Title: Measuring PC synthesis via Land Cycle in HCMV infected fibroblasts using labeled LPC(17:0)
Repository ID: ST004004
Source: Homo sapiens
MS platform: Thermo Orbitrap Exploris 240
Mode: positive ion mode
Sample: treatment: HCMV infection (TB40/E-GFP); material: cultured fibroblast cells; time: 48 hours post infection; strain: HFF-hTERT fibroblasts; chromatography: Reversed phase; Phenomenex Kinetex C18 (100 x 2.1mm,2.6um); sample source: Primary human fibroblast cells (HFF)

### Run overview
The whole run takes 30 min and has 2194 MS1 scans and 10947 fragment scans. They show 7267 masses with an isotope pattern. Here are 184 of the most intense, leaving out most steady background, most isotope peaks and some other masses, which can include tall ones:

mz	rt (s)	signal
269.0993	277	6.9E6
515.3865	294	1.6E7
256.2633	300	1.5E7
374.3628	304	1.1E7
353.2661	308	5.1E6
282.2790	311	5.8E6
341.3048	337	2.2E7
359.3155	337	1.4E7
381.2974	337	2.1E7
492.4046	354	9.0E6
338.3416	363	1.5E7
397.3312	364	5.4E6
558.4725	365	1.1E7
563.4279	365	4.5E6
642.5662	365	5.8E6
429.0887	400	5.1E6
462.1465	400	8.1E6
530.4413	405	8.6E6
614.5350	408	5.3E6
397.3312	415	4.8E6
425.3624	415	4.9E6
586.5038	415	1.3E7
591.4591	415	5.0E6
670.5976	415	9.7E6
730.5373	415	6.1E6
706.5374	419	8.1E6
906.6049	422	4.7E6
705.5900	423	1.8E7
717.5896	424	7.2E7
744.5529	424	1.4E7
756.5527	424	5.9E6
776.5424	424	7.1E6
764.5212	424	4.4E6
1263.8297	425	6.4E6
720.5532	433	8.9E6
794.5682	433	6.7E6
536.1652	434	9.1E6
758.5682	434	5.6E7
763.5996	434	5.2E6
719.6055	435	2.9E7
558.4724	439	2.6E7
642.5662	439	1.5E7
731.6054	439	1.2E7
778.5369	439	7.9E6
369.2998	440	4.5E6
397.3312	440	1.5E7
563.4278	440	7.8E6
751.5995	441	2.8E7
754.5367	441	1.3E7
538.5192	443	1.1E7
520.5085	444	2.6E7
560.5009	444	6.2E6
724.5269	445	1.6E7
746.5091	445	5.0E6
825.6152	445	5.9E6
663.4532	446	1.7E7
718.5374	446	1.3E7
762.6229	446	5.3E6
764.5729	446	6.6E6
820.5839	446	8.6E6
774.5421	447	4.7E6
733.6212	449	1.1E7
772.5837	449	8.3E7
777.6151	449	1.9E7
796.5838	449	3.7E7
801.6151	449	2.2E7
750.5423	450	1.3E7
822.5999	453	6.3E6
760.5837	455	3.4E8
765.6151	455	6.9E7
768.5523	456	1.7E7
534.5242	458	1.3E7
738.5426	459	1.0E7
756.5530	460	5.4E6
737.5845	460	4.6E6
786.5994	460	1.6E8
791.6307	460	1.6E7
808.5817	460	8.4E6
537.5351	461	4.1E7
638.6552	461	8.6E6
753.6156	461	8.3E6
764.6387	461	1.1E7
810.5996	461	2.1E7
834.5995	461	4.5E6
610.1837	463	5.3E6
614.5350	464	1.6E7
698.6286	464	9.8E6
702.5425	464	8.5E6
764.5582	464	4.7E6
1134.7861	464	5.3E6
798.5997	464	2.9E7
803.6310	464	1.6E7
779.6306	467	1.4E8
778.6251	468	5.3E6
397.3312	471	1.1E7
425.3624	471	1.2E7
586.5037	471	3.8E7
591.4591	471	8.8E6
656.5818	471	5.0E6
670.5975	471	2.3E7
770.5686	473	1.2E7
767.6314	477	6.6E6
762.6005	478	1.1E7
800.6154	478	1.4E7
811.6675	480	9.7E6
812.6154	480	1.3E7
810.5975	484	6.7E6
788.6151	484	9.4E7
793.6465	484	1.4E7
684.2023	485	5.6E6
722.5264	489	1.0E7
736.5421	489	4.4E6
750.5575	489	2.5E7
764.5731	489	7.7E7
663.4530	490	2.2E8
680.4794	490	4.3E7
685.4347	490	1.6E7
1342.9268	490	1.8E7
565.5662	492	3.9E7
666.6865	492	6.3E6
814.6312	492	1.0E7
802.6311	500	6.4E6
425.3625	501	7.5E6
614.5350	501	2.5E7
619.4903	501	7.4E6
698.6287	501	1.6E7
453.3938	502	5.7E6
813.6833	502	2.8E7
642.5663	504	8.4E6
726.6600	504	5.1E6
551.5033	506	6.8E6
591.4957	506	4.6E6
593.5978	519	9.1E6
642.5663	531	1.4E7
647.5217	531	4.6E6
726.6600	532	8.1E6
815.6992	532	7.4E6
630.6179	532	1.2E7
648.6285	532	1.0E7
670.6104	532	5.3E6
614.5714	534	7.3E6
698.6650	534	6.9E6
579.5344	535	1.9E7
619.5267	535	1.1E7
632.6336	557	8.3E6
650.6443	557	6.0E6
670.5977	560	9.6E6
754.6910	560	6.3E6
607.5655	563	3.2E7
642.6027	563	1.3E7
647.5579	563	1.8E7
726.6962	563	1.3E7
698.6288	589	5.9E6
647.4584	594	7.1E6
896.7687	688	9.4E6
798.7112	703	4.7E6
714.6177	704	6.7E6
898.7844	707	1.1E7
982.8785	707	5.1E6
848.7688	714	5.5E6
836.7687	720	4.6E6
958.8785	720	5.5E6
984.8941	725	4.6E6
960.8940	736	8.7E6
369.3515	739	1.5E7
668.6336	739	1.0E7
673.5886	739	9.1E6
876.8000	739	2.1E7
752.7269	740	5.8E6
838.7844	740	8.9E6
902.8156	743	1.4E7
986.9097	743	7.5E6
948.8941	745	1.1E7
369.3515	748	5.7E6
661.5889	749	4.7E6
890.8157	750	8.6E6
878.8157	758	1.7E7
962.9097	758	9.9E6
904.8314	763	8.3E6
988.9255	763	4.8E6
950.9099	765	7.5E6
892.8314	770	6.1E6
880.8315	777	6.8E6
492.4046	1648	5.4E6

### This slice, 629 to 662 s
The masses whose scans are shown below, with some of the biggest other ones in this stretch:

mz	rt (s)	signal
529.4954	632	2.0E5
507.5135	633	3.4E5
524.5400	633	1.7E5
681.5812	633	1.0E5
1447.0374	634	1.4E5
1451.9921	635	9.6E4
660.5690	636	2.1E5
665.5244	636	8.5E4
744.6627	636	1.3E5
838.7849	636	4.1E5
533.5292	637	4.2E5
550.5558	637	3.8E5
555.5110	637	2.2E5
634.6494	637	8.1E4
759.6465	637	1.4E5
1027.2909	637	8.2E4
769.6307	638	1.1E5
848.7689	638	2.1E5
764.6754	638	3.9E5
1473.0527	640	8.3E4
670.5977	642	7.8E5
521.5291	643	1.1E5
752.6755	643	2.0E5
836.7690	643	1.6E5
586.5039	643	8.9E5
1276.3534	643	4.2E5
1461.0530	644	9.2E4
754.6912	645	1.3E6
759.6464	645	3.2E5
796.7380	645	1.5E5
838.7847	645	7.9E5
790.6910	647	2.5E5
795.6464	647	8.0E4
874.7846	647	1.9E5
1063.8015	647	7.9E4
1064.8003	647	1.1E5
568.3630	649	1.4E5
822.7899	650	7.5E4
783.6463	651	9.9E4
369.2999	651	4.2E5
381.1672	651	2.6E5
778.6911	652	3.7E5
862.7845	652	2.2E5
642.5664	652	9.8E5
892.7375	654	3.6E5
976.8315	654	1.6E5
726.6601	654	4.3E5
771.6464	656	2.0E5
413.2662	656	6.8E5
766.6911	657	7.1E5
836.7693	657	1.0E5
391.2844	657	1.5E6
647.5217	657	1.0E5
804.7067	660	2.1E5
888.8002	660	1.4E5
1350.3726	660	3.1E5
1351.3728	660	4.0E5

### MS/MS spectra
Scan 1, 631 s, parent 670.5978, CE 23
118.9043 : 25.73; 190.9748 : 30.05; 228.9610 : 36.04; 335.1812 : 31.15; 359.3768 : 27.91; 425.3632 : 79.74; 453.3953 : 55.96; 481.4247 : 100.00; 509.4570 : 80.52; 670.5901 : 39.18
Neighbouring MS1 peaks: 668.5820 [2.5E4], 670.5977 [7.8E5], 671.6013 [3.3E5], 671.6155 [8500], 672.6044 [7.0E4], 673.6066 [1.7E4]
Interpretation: Fragment formulas: 509.4570 C32H61O4+, 481.4247 C30H57O4+, 425.3632 C26H49O4+. Likely formula C40H76O6 ([M+NH4]+, ion C40H80NO6+).

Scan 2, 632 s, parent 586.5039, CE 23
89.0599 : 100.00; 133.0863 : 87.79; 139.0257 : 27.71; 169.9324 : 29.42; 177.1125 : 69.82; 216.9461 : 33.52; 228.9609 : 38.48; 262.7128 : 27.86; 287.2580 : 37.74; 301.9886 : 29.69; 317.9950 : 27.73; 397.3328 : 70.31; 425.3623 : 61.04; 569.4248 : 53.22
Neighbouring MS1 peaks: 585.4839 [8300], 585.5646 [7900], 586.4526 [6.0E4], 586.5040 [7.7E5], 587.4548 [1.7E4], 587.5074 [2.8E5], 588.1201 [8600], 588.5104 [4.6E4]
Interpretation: Peaks explained: 425.3623 C26H49O4+, 287.2580 C17H35O3+. Composition C34H68NO6+; not identified further.

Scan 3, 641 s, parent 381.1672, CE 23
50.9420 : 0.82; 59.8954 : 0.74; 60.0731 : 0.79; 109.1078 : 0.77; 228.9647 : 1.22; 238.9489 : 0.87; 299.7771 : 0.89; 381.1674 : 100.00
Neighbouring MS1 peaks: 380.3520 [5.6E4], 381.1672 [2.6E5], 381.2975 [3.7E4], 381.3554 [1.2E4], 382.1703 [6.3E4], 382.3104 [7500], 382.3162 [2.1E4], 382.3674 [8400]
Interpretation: Best ion formula, uncertain: C21H26NaO5+. Another ion of the same compound would help confirm this.

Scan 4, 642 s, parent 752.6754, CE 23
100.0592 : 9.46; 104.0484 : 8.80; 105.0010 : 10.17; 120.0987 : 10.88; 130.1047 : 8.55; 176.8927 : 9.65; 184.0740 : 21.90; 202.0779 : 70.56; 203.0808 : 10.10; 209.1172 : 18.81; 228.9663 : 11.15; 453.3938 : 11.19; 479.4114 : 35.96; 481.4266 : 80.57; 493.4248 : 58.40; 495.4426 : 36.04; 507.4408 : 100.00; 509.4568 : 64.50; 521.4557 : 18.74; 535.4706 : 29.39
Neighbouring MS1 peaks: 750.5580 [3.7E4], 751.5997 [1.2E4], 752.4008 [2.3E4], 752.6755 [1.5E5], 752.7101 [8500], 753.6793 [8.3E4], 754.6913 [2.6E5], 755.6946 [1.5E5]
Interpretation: Fragments: 535.4706 C34H63O4+, 509.4568 C32H61O4+, 507.4408 C32H59O4+, 493.4248 C31H57O4+. Level 3: TG 43:1 | C46H86O6 | [M+NH4]+. Sum composition; the individual chains are not resolved.

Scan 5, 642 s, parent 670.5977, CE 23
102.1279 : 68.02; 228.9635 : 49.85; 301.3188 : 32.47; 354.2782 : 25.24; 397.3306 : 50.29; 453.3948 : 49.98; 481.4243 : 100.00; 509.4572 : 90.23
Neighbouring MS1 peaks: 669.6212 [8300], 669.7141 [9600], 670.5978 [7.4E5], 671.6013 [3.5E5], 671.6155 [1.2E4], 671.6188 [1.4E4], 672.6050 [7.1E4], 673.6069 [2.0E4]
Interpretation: Composition C40H80NO6+; not identified further. Class: Glycerolipids.

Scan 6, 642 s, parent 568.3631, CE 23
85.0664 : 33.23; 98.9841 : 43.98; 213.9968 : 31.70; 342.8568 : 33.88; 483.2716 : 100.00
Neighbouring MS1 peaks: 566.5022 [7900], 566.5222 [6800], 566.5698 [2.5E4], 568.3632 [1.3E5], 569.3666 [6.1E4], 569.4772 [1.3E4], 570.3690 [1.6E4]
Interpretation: Best ion formula, uncertain: C34H50NO6+.

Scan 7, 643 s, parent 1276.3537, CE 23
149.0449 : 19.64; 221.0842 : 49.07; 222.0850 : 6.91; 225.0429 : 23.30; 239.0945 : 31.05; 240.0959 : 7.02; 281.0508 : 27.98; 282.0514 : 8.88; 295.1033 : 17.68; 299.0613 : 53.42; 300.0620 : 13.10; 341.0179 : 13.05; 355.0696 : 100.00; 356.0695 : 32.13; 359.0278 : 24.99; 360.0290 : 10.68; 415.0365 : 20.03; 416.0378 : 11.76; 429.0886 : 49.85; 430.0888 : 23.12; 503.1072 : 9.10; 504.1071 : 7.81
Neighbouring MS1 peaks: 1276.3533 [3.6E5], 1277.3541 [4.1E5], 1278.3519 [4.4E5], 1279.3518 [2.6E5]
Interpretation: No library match. Formula: undetermined.

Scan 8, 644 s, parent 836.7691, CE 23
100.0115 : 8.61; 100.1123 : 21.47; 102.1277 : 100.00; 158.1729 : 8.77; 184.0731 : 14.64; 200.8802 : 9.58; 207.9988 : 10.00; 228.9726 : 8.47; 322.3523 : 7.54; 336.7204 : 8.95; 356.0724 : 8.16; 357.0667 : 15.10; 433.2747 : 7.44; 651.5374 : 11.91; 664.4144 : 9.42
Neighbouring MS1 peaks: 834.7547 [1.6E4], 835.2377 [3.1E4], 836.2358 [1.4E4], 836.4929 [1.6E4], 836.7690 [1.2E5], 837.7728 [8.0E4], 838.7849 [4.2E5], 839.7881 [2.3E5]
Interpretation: Best ion formula, uncertain: C52H102NO6+. A better scan would help confirm this.

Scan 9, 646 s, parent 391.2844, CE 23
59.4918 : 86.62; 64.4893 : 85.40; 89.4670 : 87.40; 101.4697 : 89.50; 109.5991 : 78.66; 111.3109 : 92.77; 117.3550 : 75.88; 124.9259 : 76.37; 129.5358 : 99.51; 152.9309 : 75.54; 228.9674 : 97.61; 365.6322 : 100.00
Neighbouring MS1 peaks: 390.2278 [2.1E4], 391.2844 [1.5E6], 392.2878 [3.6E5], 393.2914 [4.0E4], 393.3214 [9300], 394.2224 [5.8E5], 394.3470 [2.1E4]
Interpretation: Composition C24H39O4+; not identified further. Another ion of the same compound would help confirm this. Some main peaks are unassigned, so the spectrum may be mixed.

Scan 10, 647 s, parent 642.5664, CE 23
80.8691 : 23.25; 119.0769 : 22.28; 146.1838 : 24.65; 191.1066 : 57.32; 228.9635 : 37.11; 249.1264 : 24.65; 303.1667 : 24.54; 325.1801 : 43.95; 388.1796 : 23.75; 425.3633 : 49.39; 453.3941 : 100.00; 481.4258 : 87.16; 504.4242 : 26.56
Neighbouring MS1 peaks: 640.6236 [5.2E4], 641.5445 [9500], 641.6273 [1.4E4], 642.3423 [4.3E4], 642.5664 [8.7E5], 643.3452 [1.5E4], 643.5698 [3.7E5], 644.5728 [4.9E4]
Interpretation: Composition C38H76NO6+; not identified further.

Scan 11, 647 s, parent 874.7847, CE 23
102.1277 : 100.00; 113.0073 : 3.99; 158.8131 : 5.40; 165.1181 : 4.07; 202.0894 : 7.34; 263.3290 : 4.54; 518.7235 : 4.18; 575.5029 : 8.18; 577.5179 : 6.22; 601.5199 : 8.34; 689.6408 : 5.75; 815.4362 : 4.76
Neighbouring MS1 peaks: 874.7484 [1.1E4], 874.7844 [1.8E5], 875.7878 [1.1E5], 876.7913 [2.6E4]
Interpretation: Best ion formula, uncertain: C55H104NO6+. A better scan would help confirm this.

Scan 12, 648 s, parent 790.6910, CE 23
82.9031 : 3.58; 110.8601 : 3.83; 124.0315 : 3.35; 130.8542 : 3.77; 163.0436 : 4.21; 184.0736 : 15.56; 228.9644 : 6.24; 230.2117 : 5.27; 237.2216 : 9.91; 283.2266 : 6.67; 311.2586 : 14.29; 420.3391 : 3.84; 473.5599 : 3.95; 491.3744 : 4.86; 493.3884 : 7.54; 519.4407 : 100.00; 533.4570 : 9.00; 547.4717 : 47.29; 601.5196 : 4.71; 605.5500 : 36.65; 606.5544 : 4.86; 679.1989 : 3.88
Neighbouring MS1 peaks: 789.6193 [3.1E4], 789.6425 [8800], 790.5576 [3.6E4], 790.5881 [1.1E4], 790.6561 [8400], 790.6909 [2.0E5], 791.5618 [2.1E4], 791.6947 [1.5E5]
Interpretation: Fragments: 605.5500 C39H73O4+, 547.4717 C35H63O4+, 519.4407 C33H59O4+. [M+NH4]+ of TG 46:3, C49H88O6 (rule-based lipid annotation).

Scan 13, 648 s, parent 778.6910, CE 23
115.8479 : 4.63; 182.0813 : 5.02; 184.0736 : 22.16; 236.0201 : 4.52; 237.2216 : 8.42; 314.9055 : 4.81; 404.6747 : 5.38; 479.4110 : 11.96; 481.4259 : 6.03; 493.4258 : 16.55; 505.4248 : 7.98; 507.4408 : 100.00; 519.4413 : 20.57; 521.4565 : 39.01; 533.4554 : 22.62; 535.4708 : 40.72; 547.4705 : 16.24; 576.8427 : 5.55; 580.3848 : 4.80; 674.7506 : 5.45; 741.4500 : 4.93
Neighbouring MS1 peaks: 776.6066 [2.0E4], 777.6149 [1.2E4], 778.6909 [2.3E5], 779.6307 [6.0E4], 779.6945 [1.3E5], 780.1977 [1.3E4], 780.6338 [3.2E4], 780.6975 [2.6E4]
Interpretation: Assigned product ions: 535.4708 C34H63O4+, 521.4565 C33H61O4+, 507.4408 C32H59O4+. Level 3: TG 45:2 | C48H88O6 | [M+NH4]+.

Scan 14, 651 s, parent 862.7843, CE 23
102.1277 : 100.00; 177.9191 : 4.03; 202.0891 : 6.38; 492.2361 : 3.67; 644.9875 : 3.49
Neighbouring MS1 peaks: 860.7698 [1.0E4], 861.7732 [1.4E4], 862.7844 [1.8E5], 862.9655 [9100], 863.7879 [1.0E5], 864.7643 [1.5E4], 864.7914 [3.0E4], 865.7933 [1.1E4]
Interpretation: Composition C54H104NO6+; not identified further.

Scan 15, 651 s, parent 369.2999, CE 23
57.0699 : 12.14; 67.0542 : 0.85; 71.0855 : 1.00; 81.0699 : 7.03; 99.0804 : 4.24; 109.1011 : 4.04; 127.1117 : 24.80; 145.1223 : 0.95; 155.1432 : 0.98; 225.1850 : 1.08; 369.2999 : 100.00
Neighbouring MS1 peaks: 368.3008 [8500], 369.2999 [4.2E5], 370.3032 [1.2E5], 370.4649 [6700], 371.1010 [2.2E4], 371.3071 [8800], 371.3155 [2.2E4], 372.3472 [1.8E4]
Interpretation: Fragments: 127.1117 C8H15O+, 99.0804 C6H11O+, 81.0699 C6H9+, 57.0699 C4H9+. Best ion formula, uncertain: C22H41O4+.

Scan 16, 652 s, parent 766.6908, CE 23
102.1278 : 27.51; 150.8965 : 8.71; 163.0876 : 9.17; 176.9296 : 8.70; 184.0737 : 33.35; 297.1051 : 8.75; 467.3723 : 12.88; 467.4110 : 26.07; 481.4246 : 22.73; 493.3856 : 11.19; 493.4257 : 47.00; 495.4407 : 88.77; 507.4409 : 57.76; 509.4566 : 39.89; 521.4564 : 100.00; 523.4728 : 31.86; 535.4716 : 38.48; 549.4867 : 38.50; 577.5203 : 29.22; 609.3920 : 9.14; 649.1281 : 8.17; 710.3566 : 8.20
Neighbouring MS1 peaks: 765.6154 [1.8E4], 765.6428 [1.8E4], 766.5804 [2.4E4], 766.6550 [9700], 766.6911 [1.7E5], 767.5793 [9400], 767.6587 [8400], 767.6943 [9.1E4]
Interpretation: Assigned ions: 521.4564 C33H61O4+, 495.4407 C31H59O4+. The ion is best explained as C47H92NO6+.

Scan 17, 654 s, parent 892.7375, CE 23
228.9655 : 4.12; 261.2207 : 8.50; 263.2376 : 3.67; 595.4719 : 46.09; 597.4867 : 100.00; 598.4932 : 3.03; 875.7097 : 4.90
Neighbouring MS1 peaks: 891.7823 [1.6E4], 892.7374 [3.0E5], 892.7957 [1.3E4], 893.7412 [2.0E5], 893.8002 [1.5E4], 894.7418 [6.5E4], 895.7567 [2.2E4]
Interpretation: Assigned product ions: 875.7097 C57H95O6+, 597.4867 C39H65O4+, 595.4719 C39H63O4+, 261.2207 C18H29O+. triacylglycerol; TG 54:8; C57H94O6; [M+NH4]+. Only the total of carbons and double bonds is known.

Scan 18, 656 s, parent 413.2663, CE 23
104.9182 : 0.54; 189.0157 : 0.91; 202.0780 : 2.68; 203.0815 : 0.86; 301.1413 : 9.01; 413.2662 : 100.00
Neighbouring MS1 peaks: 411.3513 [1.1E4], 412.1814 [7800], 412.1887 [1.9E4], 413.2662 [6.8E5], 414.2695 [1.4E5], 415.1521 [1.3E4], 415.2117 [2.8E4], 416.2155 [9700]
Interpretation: Tentatively Dioctyl Phthalate, CCCCCCCCOC(=O)c1ccccc1C(=O)OCCCCCCCC or a related isomer (C24H38O4, [M+Na]+).
Ranked candidates for C24H38O4 [M+Na]+:
Dioctyl Phthalate, CCCCCCCCOC(=O)c1ccccc1C(=O)OCCCCCCCC (43%)
Diisooctyl phthalate, CC(C)CCCCCOC(=O)c1ccccc1C(=O)OCCCCCC(C)C (17%)
none of these (40%)

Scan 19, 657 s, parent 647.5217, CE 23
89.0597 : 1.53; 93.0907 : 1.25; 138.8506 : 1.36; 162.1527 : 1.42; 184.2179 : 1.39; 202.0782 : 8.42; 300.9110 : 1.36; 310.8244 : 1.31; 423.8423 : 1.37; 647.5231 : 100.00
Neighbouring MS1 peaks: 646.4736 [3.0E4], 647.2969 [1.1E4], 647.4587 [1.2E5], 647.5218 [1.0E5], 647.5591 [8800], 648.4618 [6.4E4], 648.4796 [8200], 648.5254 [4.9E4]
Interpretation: Composition C38H72NaO6+; not identified further. Another ion of the same compound would help confirm this. The spectrum may be mixed.

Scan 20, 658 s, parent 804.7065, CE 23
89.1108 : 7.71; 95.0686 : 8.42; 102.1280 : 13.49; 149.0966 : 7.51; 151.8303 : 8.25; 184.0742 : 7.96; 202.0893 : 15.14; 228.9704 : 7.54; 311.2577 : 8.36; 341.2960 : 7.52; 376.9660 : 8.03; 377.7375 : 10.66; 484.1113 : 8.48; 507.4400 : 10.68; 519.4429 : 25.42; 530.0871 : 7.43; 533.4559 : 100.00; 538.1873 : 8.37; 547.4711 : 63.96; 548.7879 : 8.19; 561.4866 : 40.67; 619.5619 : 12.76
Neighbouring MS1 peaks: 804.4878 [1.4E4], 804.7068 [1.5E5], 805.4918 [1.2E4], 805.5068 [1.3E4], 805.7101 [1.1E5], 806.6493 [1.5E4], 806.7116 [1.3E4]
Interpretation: Assigned ions: 561.4866 C36H65O4+, 547.4711 C35H63O4+, 533.4559 C34H61O4+, 507.4400 C32H59O4+, 311.2577 C19H35O3+, 149.0966 C10H13O+. Composition C50H94NO6+; not identified further.

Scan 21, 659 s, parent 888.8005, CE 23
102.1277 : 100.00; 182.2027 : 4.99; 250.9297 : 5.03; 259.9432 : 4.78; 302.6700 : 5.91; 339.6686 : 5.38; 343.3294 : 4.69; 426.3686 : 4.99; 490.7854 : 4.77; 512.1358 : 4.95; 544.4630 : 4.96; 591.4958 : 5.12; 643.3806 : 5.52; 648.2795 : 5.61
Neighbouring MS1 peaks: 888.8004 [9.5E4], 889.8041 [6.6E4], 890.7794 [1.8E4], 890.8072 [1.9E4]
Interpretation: Best ion formula, uncertain: C56H106NO6+.

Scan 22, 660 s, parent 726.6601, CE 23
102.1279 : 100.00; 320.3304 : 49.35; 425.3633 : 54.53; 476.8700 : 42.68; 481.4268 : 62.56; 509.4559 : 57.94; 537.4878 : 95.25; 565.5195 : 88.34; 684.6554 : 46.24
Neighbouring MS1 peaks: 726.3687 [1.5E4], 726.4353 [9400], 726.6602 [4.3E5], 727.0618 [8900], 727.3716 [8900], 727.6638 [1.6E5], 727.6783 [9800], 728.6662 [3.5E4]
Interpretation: Assigned ions: 565.5195 C36H69O4+, 537.4878 C34H65O4+, 509.4559 C32H61O4+. Composition C44H88NO6+; not identified further. Class: Glycerolipids.

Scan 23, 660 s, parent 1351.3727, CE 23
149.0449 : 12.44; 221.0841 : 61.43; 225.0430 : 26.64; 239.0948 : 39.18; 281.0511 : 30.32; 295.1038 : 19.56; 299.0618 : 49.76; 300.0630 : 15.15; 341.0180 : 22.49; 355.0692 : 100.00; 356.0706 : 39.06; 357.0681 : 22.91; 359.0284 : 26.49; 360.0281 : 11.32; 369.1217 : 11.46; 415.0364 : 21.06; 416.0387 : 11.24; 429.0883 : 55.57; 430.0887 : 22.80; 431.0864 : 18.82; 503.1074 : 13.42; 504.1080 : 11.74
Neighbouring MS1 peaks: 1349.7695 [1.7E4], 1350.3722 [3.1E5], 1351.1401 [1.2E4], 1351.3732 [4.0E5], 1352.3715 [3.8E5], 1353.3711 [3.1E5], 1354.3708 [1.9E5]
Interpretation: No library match. Formula: undetermined.

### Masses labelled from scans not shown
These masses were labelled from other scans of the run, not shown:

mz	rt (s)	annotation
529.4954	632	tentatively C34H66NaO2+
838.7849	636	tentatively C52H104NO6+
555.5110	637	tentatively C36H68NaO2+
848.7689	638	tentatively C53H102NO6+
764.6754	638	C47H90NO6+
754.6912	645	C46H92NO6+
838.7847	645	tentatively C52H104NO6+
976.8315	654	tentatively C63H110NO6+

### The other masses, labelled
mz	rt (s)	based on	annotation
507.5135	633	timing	probably [M+H]+ of the molecule that gives 529.4954 (tentatively C34H66O2)
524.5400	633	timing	probably [M+NH4]+ of the molecule that gives 529.4954 (tentatively C34H66O2)
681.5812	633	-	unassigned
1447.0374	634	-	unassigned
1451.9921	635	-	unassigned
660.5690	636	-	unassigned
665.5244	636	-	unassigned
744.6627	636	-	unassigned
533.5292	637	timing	probably [M+H]+ of the molecule that gives 555.5110 (tentatively C36H68O2)
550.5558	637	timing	probably [M+NH4]+ of the molecule that gives 555.5110 (tentatively C36H68O2)
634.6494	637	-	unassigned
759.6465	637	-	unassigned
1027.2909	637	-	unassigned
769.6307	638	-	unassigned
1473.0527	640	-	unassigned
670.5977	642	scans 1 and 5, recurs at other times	probably C40H76O6 [M+NH4]+ (perhaps background, or a peak's tail)
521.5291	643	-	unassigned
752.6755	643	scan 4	TG 43:1, C46H86O6 [M+NH4]+
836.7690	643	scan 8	tentatively C52H102NO6+
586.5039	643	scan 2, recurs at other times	C34H68NO6+ (perhaps background, or a peak's tail)
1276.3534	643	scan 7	unassigned
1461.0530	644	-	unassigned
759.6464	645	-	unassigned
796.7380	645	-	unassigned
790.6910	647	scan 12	TG 46:3, C49H88O6 [M+NH4]+
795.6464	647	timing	probably [M+Na]+ of the molecule that gives 790.6910 (TG 46:3)
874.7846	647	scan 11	tentatively C55H104NO6+
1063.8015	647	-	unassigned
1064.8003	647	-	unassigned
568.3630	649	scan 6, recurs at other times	tentatively C34H50NO6+ (perhaps background, or a peak's tail)
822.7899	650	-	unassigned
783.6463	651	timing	probably [M+Na]+ of the molecule that gives 778.6911 (TG 45:2)
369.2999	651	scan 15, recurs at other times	tentatively C22H41O4+ (perhaps background, or a peak's tail)
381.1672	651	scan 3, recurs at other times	tentatively C21H26NaO5+ (perhaps background, or a peak's tail)
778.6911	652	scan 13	TG 45:2, C48H88O6 [M+NH4]+
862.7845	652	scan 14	C54H104NO6+
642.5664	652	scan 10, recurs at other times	C38H76NO6+ (perhaps background, or a peak's tail)
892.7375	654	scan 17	TG 54:8, C57H94O6 [M+NH4]+
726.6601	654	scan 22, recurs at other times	C44H88NO6+ (perhaps background, or a peak's tail)
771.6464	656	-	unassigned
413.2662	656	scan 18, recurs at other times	tentatively Dioctyl Phthalate or an isomer, C24H38O4 [M+Na]+, usually a lab contaminant (perhaps background, or a peak's tail)
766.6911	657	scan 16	C47H92NO6+
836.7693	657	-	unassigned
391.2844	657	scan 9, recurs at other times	probably C24H39O4+ (the spectrum may be mixed) (perhaps background, or a peak's tail)
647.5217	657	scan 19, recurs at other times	probably C38H72NaO6+ (the spectrum may be mixed) (perhaps background, or a peak's tail)
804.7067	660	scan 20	C50H94NO6+
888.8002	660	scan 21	tentatively C56H106NO6+
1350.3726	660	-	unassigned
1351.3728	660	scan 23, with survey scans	probably an isotope peak of 1350.3726

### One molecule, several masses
- At 632 s, 3 masses probably come from one molecule, C34H66O2: 529.4954 [M+Na]+, 507.5135 [M+H]+ and 524.5400 [M+NH4]+.
- At 637 s, 3 masses probably come from one molecule, C36H68O2: 555.5110 [M+Na]+, 533.5292 [M+H]+ and 550.5558 [M+NH4]+.
- At 647 s, 2 masses probably come from one molecule, TG 46:3 (C49H88O6): 790.6910 [M+NH4]+ and 795.6464 [M+Na]+.
- At 652 s, 2 masses probably come from one molecule, TG 45:2 (C48H88O6): 778.6911 [M+NH4]+ and 783.6463 [M+Na]+.